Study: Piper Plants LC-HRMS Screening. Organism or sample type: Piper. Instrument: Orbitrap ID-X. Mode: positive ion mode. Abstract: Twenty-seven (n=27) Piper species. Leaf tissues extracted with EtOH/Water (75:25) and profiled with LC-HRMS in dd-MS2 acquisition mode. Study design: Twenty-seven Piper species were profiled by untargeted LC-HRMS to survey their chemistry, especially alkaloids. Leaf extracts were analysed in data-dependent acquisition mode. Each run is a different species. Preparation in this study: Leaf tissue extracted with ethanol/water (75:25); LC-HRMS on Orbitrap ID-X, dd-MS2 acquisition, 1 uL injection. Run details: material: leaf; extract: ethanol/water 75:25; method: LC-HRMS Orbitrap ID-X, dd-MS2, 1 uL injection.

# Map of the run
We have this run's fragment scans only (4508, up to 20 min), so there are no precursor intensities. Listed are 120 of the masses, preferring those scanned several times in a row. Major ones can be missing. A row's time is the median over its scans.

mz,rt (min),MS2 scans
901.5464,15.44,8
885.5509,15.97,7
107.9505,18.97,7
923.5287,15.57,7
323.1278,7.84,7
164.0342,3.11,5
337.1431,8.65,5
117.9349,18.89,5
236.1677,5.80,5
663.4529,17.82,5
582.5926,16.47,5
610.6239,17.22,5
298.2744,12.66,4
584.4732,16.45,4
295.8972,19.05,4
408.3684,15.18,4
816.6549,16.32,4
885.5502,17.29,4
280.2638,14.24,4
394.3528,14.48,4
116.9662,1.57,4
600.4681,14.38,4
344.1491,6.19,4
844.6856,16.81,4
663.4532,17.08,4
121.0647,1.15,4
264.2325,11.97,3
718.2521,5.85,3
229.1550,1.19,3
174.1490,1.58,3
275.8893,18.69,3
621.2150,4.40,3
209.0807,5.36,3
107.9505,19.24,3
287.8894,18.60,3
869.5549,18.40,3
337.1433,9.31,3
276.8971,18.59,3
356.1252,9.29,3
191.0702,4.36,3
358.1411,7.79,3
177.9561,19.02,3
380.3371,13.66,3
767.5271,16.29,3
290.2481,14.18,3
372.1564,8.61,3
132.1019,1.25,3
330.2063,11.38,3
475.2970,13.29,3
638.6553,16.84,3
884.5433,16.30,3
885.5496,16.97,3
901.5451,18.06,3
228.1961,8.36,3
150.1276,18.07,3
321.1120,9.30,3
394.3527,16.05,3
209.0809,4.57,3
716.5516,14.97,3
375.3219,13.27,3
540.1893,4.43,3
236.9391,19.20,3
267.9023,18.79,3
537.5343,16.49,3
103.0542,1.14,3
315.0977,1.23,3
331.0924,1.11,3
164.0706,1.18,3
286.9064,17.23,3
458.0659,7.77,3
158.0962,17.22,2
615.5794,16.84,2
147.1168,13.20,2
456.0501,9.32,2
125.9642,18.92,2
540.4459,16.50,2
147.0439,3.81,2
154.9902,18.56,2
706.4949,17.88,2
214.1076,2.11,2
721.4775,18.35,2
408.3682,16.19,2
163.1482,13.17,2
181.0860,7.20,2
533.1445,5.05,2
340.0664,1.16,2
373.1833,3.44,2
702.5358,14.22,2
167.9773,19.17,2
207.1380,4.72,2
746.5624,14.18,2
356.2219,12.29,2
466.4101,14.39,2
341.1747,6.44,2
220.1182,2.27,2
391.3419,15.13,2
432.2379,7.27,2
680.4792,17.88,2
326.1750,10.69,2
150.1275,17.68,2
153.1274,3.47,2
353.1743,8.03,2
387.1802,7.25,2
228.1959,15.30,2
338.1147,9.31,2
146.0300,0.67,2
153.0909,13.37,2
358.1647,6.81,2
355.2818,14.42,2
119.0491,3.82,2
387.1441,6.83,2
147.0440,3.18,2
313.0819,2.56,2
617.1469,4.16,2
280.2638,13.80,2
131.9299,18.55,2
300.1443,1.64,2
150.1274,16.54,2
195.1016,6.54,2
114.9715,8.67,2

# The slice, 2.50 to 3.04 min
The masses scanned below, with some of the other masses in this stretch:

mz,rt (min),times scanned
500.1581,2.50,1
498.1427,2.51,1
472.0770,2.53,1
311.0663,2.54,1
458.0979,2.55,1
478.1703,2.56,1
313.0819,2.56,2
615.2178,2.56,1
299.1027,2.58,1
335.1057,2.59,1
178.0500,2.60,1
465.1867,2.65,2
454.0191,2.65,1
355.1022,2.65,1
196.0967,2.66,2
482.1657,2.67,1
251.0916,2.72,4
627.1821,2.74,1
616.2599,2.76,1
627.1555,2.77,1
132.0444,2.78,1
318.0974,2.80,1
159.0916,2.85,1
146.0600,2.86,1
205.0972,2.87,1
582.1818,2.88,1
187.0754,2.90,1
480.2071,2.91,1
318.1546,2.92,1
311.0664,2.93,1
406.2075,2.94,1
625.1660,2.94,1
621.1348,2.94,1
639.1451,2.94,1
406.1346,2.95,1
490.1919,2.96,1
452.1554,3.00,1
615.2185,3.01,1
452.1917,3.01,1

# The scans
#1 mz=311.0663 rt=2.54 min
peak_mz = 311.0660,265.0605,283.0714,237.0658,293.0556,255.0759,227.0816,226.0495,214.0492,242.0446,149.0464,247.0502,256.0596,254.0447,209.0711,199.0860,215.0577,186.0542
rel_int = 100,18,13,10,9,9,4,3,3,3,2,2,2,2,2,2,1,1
Ion formula C16H11N2O5+; adduct and structure open. Confidence 1.00.

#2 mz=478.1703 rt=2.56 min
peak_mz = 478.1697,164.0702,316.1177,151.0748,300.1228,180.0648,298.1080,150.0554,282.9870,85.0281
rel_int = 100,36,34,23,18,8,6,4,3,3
Best ion formula, uncertain: C23H28NO10+. Confidence 0.66.

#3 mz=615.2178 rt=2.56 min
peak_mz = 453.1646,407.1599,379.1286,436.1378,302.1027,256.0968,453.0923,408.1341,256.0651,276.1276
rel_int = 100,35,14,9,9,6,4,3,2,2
Neutral losses: C6H10O5 to 453.1646. Formula candidates: C30H35N2O12+, score 0.21.

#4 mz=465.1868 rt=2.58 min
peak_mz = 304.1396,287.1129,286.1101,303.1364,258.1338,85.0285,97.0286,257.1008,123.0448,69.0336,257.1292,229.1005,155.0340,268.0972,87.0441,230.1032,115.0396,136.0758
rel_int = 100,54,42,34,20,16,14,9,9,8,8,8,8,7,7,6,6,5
Small ions: 155.0340 C7H7O4+, 97.0286 C5H5O2+, 87.0441 C4H7O2+, 85.0285 C4H5O2+, 69.0336 C4H5O+.

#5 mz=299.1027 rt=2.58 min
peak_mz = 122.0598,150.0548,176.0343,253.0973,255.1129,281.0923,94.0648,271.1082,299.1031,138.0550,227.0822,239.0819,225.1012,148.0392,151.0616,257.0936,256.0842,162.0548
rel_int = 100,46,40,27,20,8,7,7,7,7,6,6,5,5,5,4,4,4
C16H15N2O4+; most likely C16H14N2O4 as [M+H]+. No structure assigned. Confidence 0.83.

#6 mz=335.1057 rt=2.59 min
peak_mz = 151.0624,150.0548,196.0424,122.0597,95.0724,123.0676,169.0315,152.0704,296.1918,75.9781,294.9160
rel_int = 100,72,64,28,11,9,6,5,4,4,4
Formula only (level 4): C16H18N2O4S, [M+H]+.

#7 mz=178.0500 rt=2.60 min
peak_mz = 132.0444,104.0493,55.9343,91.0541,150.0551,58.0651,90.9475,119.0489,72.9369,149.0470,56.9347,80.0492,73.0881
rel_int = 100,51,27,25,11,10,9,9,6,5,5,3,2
Ion formula C9H8NO3+; adduct and structure open. Confidence 0.98.

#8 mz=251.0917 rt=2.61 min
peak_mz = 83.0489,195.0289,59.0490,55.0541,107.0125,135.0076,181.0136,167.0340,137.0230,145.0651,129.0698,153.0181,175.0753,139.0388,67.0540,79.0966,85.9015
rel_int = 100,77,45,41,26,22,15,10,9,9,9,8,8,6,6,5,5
C13H15O5+; most likely C13H14O5 as [M+H]+. No structure assigned. Confidence 0.94.
Ranked candidates for C13H14O5 [M+H]+: Cyclolanceaefolic acid methyl ester, COC(=O)c1cc(O)c2c(c1)C(=O)CC(C)(C)O2 17%; lanceaefolic acid methyl ester, COC(=O)c1cc(O)c(O)c(C(=O)C=C(C)C)c1 9%; COC(=O)c1cc(O)cc2c1C(=O)CC(C)(C)O2 8%; other 66%

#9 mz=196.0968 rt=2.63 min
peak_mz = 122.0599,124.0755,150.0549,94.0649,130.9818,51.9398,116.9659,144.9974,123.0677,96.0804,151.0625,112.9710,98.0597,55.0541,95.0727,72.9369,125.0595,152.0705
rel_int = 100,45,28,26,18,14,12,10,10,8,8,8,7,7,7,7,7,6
Ion formula C10H14NO3+; adduct and structure open. Confidence 0.99.
Ranked candidates for C10H13NO3 [M+H]+: 1-ethoxy-6-methyl-1,3-dihydrofuro[3,4-c]pyridin-7-ol, CCOC1OCc2cnc(C)c(O)c21 10%; other 90%

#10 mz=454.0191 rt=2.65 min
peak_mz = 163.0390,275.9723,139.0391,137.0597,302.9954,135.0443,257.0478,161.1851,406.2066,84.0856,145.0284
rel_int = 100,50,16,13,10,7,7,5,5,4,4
Small ions: 139.0391 C7H7O3+, 137.0597 C8H9O2+.

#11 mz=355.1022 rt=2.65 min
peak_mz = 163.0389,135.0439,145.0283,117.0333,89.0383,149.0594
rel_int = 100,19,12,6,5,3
Putatively Chlorogenic Acid (C16H18O9, [M+H]+): O=C(C=Cc1ccc(O)c(O)c1)OC1CC(O)(C(=O)O)CC(O)C1O The isomer Cryptochlorogenic acid (O=C(C=Cc1ccc(O)c(O)c1)OC1C(O)CC(O)(C(=O)O)CC1O) fits about as well.

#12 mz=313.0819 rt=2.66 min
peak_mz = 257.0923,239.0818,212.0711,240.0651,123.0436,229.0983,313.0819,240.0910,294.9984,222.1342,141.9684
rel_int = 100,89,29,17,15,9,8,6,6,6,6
C16H13N2O5+; most likely C16H12N2O5 as [M+H]+. No structure assigned. Confidence 0.93.

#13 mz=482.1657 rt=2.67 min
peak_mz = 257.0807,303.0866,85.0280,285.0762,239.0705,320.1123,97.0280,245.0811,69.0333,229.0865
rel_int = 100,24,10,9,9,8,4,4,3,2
Ion formula C22H28NO11+; adduct and structure open. Confidence 0.97.

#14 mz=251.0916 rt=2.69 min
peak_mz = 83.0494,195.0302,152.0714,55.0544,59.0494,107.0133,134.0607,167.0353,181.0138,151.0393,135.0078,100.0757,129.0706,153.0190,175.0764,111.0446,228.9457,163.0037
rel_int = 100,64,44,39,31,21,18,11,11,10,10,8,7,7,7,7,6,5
Small ions: 100.0757 C5H10NO+, 83.0494 C5H7O+, 59.0494 C3H7O+, 55.0544 C4H7+.

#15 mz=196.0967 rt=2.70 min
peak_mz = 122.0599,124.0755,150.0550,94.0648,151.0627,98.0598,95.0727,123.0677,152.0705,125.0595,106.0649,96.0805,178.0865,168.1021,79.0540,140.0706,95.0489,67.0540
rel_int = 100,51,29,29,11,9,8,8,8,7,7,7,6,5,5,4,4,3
Ion formula C10H14NO3+; adduct and structure open. Confidence 0.99.
Ranked candidates for C10H13NO3 [M+H]+: 1-ethoxy-6-methyl-1,3-dihydrofuro[3,4-c]pyridin-7-ol, CCOC1OCc2cnc(C)c(O)c21 10%; other 90%

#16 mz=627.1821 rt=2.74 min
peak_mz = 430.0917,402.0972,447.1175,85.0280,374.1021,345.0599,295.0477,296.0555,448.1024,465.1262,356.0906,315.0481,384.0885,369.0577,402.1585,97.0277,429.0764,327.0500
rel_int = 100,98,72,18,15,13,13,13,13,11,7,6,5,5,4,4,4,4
Neutral losses: C6H12O6 to 447.1175. Small ions: 85.0280 C4H5O2+. Formula candidates: C30H31N2O13+, score 0.35.

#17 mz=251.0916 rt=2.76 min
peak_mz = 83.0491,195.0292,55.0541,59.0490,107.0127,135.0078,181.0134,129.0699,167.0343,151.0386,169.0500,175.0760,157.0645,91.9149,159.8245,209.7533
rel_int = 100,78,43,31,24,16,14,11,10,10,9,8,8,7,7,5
C13H15O5+; most likely C13H14O5 as [M+H]+. No structure assigned. Confidence 0.94.
Ranked candidates for C13H14O5 [M+H]+: Cyclolanceaefolic acid methyl ester, COC(=O)c1cc(O)c2c(c1)C(=O)CC(C)(C)O2 17%; lanceaefolic acid methyl ester, COC(=O)c1cc(O)c(O)c(C(=O)C=C(C)C)c1 9%; COC(=O)c1cc(O)cc2c1C(=O)CC(C)(C)O2 8%; other 66%

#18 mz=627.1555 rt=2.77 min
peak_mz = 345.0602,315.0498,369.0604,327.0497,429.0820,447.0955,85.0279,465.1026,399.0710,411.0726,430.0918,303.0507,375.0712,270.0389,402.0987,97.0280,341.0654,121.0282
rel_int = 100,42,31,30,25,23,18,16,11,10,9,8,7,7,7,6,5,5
Level 3: related to the [M+H]+ ion of Vitexin 2''-O-beta-D-glucoside, O=c1cc(-c2ccc(O)cc2)oc2c(C3OC(CO)C(O)C(O)C3OC3OC(CO)C(O)C(O)C3O)c(O)cc(O)c12, with +O2 (+31.9898 Da). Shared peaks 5, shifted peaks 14. So [M+H]+ of C27H30O17. Likely change: two more oxygens. Treat the relationship as a lead only.

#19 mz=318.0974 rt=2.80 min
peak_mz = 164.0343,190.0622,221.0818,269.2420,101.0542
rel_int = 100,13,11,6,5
C16H16NO6+; most likely C16H15NO6 as [M+H]+. No structure assigned. Confidence 0.77.

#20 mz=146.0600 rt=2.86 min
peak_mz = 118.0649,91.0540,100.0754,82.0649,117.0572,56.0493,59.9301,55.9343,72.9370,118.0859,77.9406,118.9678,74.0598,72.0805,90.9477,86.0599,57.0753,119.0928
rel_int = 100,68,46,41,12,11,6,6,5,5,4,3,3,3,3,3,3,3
Ion formula C9H8NO+; adduct and structure open. Possibly formed in the source. Confidence 1.00.

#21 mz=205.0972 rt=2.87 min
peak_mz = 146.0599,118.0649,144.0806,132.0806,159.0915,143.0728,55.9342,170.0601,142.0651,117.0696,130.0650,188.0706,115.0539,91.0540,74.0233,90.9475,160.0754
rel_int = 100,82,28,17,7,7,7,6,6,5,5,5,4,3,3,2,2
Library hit: Tryptophan; C11H12N2O2; [M+H]+; NC(Cc1c[nH]c2ccccc12)C(=O)O. Belongs to Organoheterocyclic compounds > Indoles and derivatives.

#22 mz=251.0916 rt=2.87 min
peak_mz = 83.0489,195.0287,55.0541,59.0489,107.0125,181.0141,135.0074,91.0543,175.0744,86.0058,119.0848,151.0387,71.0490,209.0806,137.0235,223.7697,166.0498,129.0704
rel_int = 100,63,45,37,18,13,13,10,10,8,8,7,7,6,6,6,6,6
C13H15O5+; most likely C13H14O5 as [M+H]+. No structure assigned. Confidence 0.94.
Ranked candidates for C13H14O5 [M+H]+: Cyclolanceaefolic acid methyl ester, COC(=O)c1cc(O)c2c(c1)C(=O)CC(C)(C)O2 17%; lanceaefolic acid methyl ester, COC(=O)c1cc(O)c(O)c(C(=O)C=C(C)C)c1 9%; COC(=O)c1cc(O)cc2c1C(=O)CC(C)(C)O2 8%; other 66%

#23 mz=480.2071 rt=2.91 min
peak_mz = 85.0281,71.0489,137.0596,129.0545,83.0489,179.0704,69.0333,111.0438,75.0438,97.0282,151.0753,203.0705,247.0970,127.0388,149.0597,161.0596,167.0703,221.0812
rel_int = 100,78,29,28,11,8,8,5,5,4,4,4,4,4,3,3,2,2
C20H30O12, seen as [M+NH4]+. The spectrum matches Verbasoside, CC1OC(OC2C(O)C(CO)OC(OCCc3ccc(O)c(O)c3)C2O)C(O)C(O)C1O (MSI level 2). Isomers are not excluded.

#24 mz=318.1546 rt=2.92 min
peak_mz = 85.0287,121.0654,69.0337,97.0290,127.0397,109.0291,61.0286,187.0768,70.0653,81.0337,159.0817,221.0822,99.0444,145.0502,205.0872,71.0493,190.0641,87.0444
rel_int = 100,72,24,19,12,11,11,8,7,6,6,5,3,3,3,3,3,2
Ion formula C14H24NO7+; adduct and structure open. Confidence 1.00.

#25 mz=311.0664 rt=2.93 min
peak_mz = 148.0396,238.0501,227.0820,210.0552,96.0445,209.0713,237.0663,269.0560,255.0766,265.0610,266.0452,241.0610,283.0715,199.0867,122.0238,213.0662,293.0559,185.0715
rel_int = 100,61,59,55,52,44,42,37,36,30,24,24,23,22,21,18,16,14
C16H11N2O5+; most likely C16H10N2O5 as [M+H]+. No structure assigned. Confidence 0.77.

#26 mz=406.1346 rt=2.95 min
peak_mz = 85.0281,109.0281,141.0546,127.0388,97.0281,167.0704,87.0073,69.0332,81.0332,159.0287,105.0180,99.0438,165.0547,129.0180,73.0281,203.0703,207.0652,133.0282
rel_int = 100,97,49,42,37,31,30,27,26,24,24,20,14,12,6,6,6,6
C16H24NO11+; most likely C16H20O11 as [M+NH4]+. No structure assigned. Confidence 0.96.
Ranked candidates for C16H20O11 [M+NH4]+: COc1cc(OC2OC(COC(=O)CC(=O)O)C(O)C(O)C2O)ccc1O (in silico) 13%; other 87%

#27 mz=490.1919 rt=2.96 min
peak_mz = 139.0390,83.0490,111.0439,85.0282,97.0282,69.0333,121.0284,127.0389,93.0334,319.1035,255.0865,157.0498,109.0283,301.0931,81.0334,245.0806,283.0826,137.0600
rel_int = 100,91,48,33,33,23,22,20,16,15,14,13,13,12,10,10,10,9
C21H32NO12+; most likely C21H28O12 as [M+NH4]+. No structure assigned. Confidence 0.95.

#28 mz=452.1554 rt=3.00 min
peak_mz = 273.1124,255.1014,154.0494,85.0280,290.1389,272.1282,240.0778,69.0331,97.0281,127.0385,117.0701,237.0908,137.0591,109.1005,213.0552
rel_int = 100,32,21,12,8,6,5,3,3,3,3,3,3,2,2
Precursor ion composition C21H26NO10+; no structure assigned.

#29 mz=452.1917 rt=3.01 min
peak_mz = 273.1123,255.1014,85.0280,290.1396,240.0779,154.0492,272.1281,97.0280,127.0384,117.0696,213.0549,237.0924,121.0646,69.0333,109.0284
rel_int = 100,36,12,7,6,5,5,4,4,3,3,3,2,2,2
Best ion formula, uncertain: C22H30NO9+. Confidence 0.76.

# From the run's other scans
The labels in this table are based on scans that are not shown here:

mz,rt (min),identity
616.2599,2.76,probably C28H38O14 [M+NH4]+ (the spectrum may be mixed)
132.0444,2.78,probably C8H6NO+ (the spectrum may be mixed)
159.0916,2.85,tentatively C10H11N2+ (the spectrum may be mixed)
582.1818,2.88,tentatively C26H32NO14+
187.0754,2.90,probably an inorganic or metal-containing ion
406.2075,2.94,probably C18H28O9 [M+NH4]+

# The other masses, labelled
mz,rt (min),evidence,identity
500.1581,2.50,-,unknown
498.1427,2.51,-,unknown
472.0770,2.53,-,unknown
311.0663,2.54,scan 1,C16H11N2O5+
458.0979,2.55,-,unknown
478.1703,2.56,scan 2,tentatively C23H28NO10+
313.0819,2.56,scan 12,probably C16H12N2O5 [M+H]+
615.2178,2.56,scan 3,unknown
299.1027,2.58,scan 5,probably C16H14N2O4 [M+H]+
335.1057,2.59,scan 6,probably C16H18N2O4S [M+H]+
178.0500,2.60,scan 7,C9H8NO3+
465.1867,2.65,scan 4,unknown
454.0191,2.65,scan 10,unknown
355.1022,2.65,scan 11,"putatively Chlorogenic Acid or an isomer, C16H18O9 [M+H]+"
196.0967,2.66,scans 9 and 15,C10H14NO3+
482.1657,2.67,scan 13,C22H28NO11+
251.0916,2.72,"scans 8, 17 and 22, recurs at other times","probably C13H14O5 [M+H]+ (perhaps background, or a peak's tail)"
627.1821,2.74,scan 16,unknown
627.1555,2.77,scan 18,probably C27H30O17 [M+H]+
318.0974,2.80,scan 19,probably C16H15NO6 [M+H]+
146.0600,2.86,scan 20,C9H8NO+
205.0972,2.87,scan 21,"putatively Tryptophan, C11H12N2O2 [M+H]+"
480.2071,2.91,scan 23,"putatively Verbasoside or an isomer, C20H30O12 [M+NH4]+"
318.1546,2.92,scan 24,C14H24NO7+
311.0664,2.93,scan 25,probably C16H10N2O5 [M+H]+
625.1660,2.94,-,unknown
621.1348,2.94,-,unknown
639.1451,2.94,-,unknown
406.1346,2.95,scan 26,probably C16H20O11 [M+NH4]+
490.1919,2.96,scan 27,probably C21H28O12 [M+NH4]+
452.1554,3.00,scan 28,C21H26NO10+
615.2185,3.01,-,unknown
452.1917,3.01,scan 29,tentatively C22H30NO9+